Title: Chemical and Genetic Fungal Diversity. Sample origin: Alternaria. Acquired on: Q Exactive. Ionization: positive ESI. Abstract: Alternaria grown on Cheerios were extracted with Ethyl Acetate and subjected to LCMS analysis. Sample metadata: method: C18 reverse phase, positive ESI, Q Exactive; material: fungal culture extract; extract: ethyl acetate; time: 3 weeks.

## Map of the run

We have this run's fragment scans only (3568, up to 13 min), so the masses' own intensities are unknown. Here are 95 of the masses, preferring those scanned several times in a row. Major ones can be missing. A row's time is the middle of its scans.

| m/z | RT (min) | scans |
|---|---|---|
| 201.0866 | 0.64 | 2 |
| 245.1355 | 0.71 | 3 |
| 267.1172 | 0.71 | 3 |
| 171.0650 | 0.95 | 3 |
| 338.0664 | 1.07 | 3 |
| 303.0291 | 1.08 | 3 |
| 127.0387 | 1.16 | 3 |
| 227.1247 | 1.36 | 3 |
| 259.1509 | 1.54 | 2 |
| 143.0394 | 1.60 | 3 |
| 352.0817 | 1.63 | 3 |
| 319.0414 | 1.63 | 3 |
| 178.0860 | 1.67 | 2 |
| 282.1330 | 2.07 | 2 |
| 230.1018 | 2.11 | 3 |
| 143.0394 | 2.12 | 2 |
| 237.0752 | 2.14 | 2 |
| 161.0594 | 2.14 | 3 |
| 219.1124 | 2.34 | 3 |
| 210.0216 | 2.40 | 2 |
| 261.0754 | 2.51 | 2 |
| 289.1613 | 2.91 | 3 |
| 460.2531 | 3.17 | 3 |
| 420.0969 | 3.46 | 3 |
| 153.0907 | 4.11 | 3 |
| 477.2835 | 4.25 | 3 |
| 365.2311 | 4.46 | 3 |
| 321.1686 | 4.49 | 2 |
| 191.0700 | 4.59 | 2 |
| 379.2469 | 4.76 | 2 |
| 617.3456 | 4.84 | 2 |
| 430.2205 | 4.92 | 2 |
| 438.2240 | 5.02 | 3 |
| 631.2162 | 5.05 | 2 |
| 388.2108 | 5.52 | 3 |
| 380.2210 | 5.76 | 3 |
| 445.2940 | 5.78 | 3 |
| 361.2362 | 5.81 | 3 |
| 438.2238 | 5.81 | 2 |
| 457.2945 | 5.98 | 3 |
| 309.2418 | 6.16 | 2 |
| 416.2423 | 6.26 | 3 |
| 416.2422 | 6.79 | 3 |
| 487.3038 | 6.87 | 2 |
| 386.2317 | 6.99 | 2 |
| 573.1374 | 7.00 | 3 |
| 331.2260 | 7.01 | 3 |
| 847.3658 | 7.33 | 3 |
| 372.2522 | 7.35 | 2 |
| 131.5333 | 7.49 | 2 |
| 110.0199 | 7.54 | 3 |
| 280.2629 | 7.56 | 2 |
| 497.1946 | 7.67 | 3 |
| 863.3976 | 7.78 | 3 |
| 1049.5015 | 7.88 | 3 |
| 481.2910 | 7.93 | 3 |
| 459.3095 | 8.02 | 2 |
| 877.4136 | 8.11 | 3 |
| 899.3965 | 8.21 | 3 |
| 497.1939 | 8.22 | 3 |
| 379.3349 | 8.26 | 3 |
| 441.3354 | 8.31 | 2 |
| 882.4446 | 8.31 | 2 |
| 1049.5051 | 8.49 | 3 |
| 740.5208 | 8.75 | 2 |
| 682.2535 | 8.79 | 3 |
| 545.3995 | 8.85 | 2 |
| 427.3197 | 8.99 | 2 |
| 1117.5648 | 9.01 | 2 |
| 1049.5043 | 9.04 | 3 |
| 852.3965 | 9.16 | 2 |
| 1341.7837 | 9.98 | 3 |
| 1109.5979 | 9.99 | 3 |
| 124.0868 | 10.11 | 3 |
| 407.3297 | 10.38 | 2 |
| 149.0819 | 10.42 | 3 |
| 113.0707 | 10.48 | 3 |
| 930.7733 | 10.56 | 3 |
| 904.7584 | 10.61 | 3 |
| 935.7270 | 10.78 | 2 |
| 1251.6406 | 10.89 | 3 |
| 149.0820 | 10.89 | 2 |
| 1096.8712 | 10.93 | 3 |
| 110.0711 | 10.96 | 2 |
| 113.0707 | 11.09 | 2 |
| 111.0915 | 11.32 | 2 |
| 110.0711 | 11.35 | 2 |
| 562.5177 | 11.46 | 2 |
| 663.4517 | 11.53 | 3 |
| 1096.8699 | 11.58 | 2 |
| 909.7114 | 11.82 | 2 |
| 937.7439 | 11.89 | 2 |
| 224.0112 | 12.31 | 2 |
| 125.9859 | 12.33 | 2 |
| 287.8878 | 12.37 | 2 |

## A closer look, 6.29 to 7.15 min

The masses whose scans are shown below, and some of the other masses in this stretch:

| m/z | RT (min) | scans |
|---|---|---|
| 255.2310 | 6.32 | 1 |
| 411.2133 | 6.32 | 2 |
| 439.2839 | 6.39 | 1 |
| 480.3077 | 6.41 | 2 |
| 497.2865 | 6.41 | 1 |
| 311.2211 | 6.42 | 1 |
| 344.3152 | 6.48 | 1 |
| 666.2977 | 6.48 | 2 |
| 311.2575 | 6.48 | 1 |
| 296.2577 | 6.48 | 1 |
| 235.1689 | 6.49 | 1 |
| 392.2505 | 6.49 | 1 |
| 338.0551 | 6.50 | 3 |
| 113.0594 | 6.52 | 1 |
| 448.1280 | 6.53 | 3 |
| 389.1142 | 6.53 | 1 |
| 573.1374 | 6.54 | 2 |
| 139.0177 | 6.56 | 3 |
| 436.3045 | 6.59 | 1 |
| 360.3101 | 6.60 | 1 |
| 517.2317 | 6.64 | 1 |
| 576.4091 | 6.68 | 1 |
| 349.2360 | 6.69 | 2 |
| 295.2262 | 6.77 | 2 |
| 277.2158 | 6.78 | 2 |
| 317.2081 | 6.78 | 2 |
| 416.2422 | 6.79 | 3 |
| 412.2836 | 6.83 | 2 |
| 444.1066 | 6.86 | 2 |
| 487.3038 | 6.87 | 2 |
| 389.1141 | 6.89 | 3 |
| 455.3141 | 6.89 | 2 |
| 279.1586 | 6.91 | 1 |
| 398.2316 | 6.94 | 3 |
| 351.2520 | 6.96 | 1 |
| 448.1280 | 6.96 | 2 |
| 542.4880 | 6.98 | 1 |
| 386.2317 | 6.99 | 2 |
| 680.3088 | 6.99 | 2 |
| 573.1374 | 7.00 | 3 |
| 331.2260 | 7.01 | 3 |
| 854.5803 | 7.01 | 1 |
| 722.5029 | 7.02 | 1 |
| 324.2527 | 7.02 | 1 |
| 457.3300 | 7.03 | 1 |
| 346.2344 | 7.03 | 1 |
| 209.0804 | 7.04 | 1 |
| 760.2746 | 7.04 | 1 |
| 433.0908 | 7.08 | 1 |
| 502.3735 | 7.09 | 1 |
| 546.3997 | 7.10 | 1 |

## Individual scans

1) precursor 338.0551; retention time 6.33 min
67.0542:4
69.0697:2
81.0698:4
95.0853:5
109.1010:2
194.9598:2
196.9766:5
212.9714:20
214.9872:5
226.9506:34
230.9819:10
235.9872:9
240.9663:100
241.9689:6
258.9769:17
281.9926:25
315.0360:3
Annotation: Likely inorganic or metal-containing ion. (p = 0.80)

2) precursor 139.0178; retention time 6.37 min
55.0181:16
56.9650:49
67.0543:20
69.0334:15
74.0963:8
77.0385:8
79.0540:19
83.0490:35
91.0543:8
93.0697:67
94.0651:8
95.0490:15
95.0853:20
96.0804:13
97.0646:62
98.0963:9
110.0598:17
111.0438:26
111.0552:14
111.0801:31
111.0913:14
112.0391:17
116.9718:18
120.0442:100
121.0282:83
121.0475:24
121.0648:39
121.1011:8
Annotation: Probably not a sample metabolite as such: calcium adduct ion, CaC4H7N2O+. This scan alone may not settle the call. (p = 0.77)

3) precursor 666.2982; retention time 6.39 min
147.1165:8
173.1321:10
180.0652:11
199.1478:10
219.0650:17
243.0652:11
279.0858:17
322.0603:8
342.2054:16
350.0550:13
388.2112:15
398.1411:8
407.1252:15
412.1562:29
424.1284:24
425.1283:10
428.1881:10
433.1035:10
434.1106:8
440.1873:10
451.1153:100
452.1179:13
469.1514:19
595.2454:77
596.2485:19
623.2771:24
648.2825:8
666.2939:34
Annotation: Small ions: 173.1321 C13H17+, 147.1165 C11H15+. No confident formula. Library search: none.

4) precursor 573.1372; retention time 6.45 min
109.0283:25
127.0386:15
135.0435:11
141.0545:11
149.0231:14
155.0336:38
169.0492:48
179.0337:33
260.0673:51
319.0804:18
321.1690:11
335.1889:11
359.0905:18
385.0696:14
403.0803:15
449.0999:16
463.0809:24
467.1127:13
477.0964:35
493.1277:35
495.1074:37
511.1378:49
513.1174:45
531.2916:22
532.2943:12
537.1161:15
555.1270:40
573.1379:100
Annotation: Likely Xanthoquinodin A1, COC(=O)C12Oc3cc4c(c(O)c3C(O)=C1C(=O)CCC2O)C1C=CC2(C4)C(=O)c3cc(C)cc(O)c3C(O)=C2C1=O or a close isomer (C31H24O11, [M+H]+). (p = 0.82).
Assigned peaks: 109.0283 C6H5O2+ | 127.0386 C6H7O3+ | 135.0435 C8H7O2+ | 141.0545 C7H9O3+ | 149.0231 C8H5O3+ | 155.0336 C7H7O4+ | 169.0492 C8H9O4+ | 179.0337 C9H7O4+ | 260.0673 C14H12O5+• | 319.0804 C16H15O7+ | 359.0905 C22H15O5+ | 385.0696 C23H13O6+ (loss of C8H12O5) | 403.0803 C23H15O7+ (loss of C8H10O4) | 449.0999 C28H17O6+ (loss of C3H8O5) | 463.0809 C28H15O7+ | 467.1127 C28H19O7+ (loss of C3H6O4) | 477.0964 C29H17O7+ | 493.1277 C30H21O7+ (loss of CH4O4) | 495.1074 C29H19O8+ (loss of C2H6O3) | 511.1378 C30H23O8+ (loss of CH2O3) | 513.1174 C29H21O9+ (loss of C2H4O2) | 537.1161 C31H21O9+ (loss of 2 H2O) | 555.1270 C31H23O10+ (loss of H2O) | 573.1379 C31H25O11+ precursor
Structure candidates for C31H24O11 [M+H]+, most likely first: 32% Xanthoquinodin A1, COC(=O)C12Oc3cc4c(c(O)c3C(O)=C1C(=O)CCC2O)C1C=CC2(C4)C(=O)c3cc(C)cc(O)c3C(O)=C2C1=O | 5% Xanthoquinodin B9, COC(=O)C12Oc3c(c(O)cc4c3C3C=CC5(C4)C(=O)c4cc(C)cc(O)c4C(O)=C5C3=O)C(O)=C1C(=O)CCC2O | 63% other

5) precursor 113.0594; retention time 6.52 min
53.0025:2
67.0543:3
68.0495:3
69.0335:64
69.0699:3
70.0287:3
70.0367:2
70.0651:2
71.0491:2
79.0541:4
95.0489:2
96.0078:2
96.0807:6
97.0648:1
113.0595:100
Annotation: Tentatively (Hydroxyethyl)methacrylate, C=C(C)C(=O)OCCO (C6H10O3, [M+H-H2O]+). (p = 0.67).
Assigned peaks: 69.0335 C4H5O+ (loss of C2H4O) | 69.0699 C5H9+ (loss of CO2) | 113.0595 C6H9O2+ precursor
Structure candidates for C6H10O3 [M+H-H2O]+, most likely first: 67% (Hydroxyethyl)methacrylate, C=C(C)C(=O)OCCO | 33% other

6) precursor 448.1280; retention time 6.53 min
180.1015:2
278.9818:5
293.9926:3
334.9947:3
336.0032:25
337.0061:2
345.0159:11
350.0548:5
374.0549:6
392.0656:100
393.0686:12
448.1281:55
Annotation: Likely metal adduct ion. (p = 0.50)

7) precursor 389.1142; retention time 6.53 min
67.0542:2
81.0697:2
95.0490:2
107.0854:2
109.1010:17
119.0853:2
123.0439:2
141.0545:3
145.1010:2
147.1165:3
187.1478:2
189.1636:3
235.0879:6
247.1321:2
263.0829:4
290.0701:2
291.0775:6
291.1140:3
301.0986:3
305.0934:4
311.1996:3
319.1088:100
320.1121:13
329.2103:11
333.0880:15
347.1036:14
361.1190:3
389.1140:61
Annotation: Likely metal adduct ion. (p = 0.74)

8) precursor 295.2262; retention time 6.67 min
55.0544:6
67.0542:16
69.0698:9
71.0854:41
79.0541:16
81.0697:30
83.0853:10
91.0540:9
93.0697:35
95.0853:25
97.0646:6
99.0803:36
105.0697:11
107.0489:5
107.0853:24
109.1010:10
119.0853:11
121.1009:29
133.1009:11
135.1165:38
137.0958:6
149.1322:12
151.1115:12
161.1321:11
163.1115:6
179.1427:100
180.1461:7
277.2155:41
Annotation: Lipid FA 18:3;O (C18H30O3, [M+H]+), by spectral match.
Assigned peaks: 55.0544 C4H7+ | 67.0542 C5H7+ | 69.0698 C5H9+ | 71.0854 C5H11+ | 79.0541 C6H7+ | 81.0697 C6H9+ | 83.0853 C6H11+ | 91.0540 C7H7+ | 93.0697 C7H9+ | 95.0853 C7H11+ | 97.0646 C6H9O+ (loss of C12H22O2) | 99.0803 C6H11O+ (loss of C12H20O2) | 105.0697 C8H9+ (loss of C10H22O3) | 107.0489 C7H7O+ (loss of C11H24O2) | 107.0853 C8H11+ (loss of C10H20O3) | 109.1010 C8H13+ (loss of C10H18O3) | 119.0853 C9H11+ (loss of C9H20O3) | 121.1009 C9H13+ (loss of C9H18O3) | 133.1009 C10H13+ (loss of C8H18O3) | 135.1165 C10H15+ (loss of C8H16O3) | 137.0958 C9H13O+ (loss of C9H18O2) | 149.1322 C11H17+ (loss of C7H14O3) | 151.1115 C10H15O+ (loss of C8H16O2) | 161.1321 C12H17+ (loss of C6H14O3) | 163.1115 C11H15O+ (loss of C7H16O2) | 179.1427 C12H19O+ (loss of C6H12O2) | 277.2155 C18H29O2+ (loss of H2O)

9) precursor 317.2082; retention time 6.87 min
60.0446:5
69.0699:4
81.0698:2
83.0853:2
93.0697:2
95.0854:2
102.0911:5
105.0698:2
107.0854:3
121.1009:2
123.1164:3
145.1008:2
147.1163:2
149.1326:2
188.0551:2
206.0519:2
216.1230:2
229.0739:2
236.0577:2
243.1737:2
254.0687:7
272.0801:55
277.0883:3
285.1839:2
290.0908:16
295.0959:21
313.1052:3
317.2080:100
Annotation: Appears at about the same time as scan 8, and the two masses fit one molecule, C18H30O3, as [M+H]+ there and [M+Na]+ here. The ion is then C18H30NaO3+.

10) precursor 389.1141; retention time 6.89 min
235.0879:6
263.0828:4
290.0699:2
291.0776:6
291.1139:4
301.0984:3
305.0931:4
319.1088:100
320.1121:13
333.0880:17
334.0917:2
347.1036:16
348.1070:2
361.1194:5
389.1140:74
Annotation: Likely metal adduct ion. (p = 0.74)

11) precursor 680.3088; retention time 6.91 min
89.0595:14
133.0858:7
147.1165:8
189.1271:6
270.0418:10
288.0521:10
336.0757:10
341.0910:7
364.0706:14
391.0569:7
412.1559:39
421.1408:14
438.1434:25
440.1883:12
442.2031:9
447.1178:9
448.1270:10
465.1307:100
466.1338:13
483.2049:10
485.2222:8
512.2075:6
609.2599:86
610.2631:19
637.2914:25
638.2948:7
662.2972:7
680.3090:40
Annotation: Small ions: 147.1165 C11H15+, 133.0858 C6H13O3+, 89.0595 C4H9O2+. No confident formula. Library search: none.

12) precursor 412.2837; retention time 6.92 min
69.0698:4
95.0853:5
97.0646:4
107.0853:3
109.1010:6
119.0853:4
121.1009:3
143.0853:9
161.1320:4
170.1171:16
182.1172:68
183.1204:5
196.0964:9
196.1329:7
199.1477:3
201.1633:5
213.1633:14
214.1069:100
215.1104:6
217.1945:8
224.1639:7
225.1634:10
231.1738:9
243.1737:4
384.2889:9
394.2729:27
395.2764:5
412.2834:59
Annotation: Ion formula C26H38NO3+; adduct and structure open. (p = 0.99).
Assigned peaks: 95.0853 C7H11+ | 97.0646 C6H9O+ | 109.1010 C8H13+ | 119.0853 C9H11+ | 143.0853 C11H11+ | 170.1171 C9H16NO2+ | 182.1172 C10H16NO2+ | 196.0964 C10H14NO3+ | 196.1329 C11H18NO2+ | 201.1633 C15H21+ | 213.1633 C16H21+ (loss of C10H17NO3) | 217.1945 C16H25+ (loss of C10H13NO3) | 224.1639 C13H22NO2+ (loss of C13H16O) | 225.1634 C17H21+ (loss of C9H17NO3) | 231.1738 C16H23O+ (loss of C10H15NO2) | 384.2889 C25H38NO2+ (loss of CO) | 394.2729 C26H36NO2+ (loss of H2O) | 412.2834 C26H38NO3+ precursor

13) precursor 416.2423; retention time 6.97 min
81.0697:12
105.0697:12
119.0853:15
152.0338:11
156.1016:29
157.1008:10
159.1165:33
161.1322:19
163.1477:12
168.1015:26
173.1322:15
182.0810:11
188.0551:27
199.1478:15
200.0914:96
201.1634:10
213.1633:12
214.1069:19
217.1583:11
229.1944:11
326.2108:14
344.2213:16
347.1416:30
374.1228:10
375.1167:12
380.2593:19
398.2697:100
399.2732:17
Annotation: Likely formula C24H33NO5 ([M+H]+, ion C24H34NO5+). (p = 0.91).
Assigned peaks: 81.0697 C6H9+ | 105.0697 C8H9+ | 119.0853 C9H11+ | 152.0338 C7H6NO3+ | 156.1016 C8H14NO2+ | 157.1008 C12H13+ | 159.1165 C12H15+ | 161.1322 C12H17+ | 163.1477 C12H19+ | 168.1015 C9H14NO2+ | 173.1322 C13H17+ | 182.0810 C9H12NO3+ | 188.0551 C7H10NO5+ | 199.1478 C15H19+ | 200.0914 C9H14NO4+ | 201.1634 C15H21+ | 213.1633 C16H21+ | 214.1069 C10H16NO4+ | 217.1583 C15H21O+ (loss of C9H13NO4) | 229.1944 C17H25+ (loss of C7H9NO5) | 326.2108 C21H28NO2+ (loss of C3H6O3) | 344.2213 C21H30NO3+ (loss of C3H4O2)

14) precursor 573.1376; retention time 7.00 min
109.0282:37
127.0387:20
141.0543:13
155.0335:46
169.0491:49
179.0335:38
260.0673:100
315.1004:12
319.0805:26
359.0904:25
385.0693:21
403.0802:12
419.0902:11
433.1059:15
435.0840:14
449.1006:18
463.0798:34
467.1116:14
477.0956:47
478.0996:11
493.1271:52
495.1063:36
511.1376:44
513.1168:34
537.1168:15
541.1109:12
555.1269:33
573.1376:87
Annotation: Likely Xanthoquinodin A1, COC(=O)C12Oc3cc4c(c(O)c3C(O)=C1C(=O)CCC2O)C1C=CC2(C4)C(=O)c3cc(C)cc(O)c3C(O)=C2C1=O or a close isomer (C31H24O11, [M+H]+). (p = 0.83).
Assigned peaks: 109.0282 C6H5O2+ | 127.0387 C6H7O3+ | 141.0543 C7H9O3+ | 155.0335 C7H7O4+ | 169.0491 C8H9O4+ | 179.0335 C9H7O4+ | 260.0673 C14H12O5+• | 315.1004 C21H15O3+ | 319.0805 C16H15O7+ | 359.0904 C22H15O5+ | 385.0693 C23H13O6+ (loss of C8H12O5) | 403.0802 C23H15O7+ (loss of C8H10O4) | 419.0902 C27H15O5+ (loss of C4H10O6) | 433.1059 C28H17O5+ (loss of C3H8O6) | 435.0840 C27H15O6+ (loss of C4H10O5) | 449.1006 C28H17O6+ (loss of C3H8O5) | 463.0798 C28H15O7+ | 467.1116 C28H19O7+ (loss of C3H6O4) | 477.0956 C29H17O7+ | 493.1271 C30H21O7+ (loss of CH4O4) | 495.1063 C29H19O8+ (loss of C2H6O3) | 511.1376 C30H23O8+ (loss of CH2O3) | 513.1168 C29H21O9+ (loss of C2H4O2) | 537.1168 C31H21O9+ (loss of 2 H2O) | 541.1109 C30H21O10+ (loss of CH4O) | 555.1269 C31H23O10+ (loss of H2O) | 573.1376 C31H25O11+ precursor
Structure candidates for C31H24O11 [M+H]+, most likely first: 32% Xanthoquinodin A1, COC(=O)C12Oc3cc4c(c(O)c3C(O)=C1C(=O)CCC2O)C1C=CC2(C4)C(=O)c3cc(C)cc(O)c3C(O)=C2C1=O | 5% Xanthoquinodin B9, COC(=O)C12Oc3c(c(O)cc4c3C3C=CC5(C4)C(=O)c4cc(C)cc(O)c4C(O)=C5C3=O)C(O)=C1C(=O)CCC2O | 63% other

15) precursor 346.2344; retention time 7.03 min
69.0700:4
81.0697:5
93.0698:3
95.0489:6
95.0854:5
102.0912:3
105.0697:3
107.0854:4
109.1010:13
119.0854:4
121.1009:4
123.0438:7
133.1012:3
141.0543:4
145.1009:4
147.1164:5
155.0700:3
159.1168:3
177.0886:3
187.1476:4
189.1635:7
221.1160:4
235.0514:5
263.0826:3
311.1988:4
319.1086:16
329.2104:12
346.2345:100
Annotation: Ion formula probably C19H33NNaO3+. This ion alone may not settle the call. (p = 0.86).
Assigned peaks: 69.0700 C5H9+ | 81.0697 C6H9+ | 93.0698 C7H9+ | 95.0489 C6H7O+ | 95.0854 C7H11+ | 102.0912 C5H12NO+ | 105.0697 C8H9+ | 107.0854 C8H11+ | 109.1010 C8H13+ | 119.0854 C9H11+ | 121.1009 C9H13+ | 123.0438 C7H7O2+ | 133.1012 C10H13+ | 141.0543 C7H9O3+ | 145.1009 C11H13+ | 147.1164 C11H15+ (loss of C8H18NNaO3) | 155.0700 C8H11O3+ (loss of C11H22NNa) | 159.1168 C12H15+ | 177.0886 C9H14NaO2+ (loss of C10H19NO) | 187.1476 C14H19+ | 189.1635 C14H21+ (loss of C5H12NNaO3) | 221.1160 C13H17O3+ | 346.2345 C19H33NNaO3+ precursor

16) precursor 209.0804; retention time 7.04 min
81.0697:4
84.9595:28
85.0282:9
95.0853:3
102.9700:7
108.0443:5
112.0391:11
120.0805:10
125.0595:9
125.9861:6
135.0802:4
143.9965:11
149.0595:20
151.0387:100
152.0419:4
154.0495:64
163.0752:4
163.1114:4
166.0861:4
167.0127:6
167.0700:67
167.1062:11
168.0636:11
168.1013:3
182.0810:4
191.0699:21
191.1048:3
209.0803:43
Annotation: Neutral losses: H2O to 191.0699, C2H2O to 167.0700, C2H4O2 to 149.0595. Small ions: 154.0495 C7H8NO3+, 125.0595 C7H9O2+, 85.0282 C4H5O2+. No confident formula. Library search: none.

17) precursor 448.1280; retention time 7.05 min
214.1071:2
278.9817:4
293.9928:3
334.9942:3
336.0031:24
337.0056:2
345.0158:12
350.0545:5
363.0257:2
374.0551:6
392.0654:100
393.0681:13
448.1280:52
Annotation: Likely metal adduct ion. (p = 0.50)

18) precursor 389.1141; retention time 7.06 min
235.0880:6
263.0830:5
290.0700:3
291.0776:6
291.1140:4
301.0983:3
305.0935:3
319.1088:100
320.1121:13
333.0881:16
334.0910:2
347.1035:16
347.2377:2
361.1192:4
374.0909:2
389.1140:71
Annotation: Likely metal adduct ion. (p = 0.74)

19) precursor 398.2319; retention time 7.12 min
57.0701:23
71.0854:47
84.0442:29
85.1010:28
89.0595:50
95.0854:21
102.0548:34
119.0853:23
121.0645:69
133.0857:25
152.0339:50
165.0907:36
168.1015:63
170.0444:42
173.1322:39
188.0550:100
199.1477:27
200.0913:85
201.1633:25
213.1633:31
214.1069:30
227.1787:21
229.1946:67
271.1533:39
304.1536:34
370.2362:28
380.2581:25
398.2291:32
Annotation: Likely formula C24H31NO4 ([M+H]+, ion C24H32NO4+). (p = 0.76).
Assigned peaks: 57.0701 C4H9+ | 71.0854 C5H11+ | 84.0442 C4H6NO+ | 85.1010 C6H13+ | 95.0854 C7H11+ | 102.0548 C4H8NO2+ | 119.0853 C9H11+ | 121.0645 C8H9O+ | 152.0339 C7H6NO3+ | 165.0907 C10H13O2+ | 168.1015 C9H14NO2+ | 170.0444 C7H8NO4+ | 173.1322 C13H17+ | 199.1477 C15H19+ (loss of C9H13NO4) | 200.0913 C9H14NO4+ (loss of C15H18) | 201.1633 C15H21+ (loss of C9H11NO4) | 213.1633 C16H21+ (loss of C8H11NO4) | 214.1069 C10H16NO4+ (loss of C14H16) | 227.1787 C17H23+ (loss of C7H9NO4) | 229.1946 C17H25+ (loss of C7H7NO4) | 304.1536 C17H22NO4+ (loss of C7H10) | 370.2362 C23H32NO3+ (loss of CO) | 398.2291 C24H32NO4+ precursor
Structure candidates for C24H31NO4 [M+H]+, most likely first: 6% CC=CC=CC1C=CC2CC(C)C=CC2C1(C)C(O)=C1C(=O)NC(C(C)O)C1=O (in silico) | 4% Altercrasin E, CC=CC1C=C2C=CC3CC(C)CCC3C2(C)C(=O)C12C(=O)NC(C(C)O)C2=O | 90% other

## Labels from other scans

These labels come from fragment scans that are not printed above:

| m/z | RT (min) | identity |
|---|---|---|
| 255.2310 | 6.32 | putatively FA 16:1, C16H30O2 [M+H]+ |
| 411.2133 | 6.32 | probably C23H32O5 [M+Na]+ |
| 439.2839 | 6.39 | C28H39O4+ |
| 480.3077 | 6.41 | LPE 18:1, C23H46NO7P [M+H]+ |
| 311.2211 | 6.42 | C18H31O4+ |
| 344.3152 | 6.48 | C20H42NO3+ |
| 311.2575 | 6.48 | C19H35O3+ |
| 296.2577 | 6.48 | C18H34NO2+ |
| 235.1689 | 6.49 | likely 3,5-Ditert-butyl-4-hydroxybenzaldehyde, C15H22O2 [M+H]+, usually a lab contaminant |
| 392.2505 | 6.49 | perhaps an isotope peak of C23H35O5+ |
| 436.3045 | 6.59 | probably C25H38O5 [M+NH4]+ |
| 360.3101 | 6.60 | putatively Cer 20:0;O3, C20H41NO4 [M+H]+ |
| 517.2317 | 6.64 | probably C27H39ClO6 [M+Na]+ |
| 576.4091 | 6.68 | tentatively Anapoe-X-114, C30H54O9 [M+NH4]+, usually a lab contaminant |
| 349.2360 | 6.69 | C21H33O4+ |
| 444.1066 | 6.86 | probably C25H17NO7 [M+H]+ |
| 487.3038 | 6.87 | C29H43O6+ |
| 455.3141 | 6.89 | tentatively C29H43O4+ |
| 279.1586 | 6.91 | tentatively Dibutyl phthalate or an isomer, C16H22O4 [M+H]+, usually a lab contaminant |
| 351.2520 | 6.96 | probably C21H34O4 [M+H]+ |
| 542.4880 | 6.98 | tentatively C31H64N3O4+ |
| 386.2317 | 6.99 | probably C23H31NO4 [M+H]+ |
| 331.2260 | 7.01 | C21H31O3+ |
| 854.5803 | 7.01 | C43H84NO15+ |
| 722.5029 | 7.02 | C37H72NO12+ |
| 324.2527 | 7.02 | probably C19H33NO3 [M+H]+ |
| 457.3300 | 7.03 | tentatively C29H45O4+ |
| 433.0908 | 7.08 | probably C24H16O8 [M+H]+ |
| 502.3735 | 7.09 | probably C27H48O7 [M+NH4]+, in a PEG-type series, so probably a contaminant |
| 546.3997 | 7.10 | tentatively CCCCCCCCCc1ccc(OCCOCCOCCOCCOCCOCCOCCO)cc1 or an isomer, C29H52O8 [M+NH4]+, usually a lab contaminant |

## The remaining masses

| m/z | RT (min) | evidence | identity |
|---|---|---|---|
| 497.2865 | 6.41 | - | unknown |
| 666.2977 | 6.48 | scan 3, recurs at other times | unknown (perhaps background, or a peak's tail) |
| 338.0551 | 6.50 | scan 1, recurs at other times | probably an inorganic or metal-containing ion (perhaps background, or a peak's tail) |
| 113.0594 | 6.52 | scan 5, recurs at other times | tentatively (Hydroxyethyl)methacrylate, C6H10O3 [M+H-H2O]+, usually a lab contaminant (perhaps background, or a peak's tail) |
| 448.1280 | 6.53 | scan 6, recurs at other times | probably a metal adduct ion (perhaps background, or a peak's tail) |
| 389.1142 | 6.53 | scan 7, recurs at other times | probably a metal adduct ion (perhaps background, or a peak's tail) |
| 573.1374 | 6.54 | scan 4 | likely Xanthoquinodin A1 or an isomer, C31H24O11 [M+H]+ |
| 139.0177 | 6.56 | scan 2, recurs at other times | probably a calcium adduct ion (perhaps background, or a peak's tail) |
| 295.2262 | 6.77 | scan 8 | putatively FA 18:3;O, C18H30O3 [M+H]+ |
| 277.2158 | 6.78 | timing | probably [M+H-H2O]+ of the molecule that gives 295.2262 (putatively FA 18:3;O) |
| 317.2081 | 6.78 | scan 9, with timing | probably [M+Na]+ of the molecule that gives 295.2262 (putatively FA 18:3;O) |
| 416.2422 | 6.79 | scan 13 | probably C24H33NO5 [M+H]+ |
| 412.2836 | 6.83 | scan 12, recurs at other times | C26H38NO3+ (perhaps background, or a peak's tail) |
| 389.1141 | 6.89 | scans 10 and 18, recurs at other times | probably a metal adduct ion (perhaps background, or a peak's tail) |
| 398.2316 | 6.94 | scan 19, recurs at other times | probably C24H31NO4 [M+H]+ (perhaps background, or a peak's tail) |
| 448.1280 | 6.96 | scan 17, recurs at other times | probably a metal adduct ion (perhaps background, or a peak's tail) |
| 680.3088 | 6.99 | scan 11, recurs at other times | unknown (perhaps background, or a peak's tail) |
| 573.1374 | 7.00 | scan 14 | likely Xanthoquinodin A1 or an isomer, C31H24O11 [M+H]+ |
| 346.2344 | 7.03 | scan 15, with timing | probably [M+Na]+ of the molecule that gives 324.2527 (C19H33NO3) |
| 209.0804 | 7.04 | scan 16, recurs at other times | unknown (perhaps background, or a peak's tail) |
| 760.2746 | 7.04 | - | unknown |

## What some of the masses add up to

- At 6.77 min, 3 masses probably come from one molecule, putatively FA 18:3;O (C18H30O3): 295.2262 [M+H]+, 317.2081 [M+Na]+ and 277.2158 [M+H-H2O]+.
- At 7.02 min, 2 masses probably come from one molecule, C19H33NO3: 324.2527 [M+H]+ and 346.2344 [M+Na]+.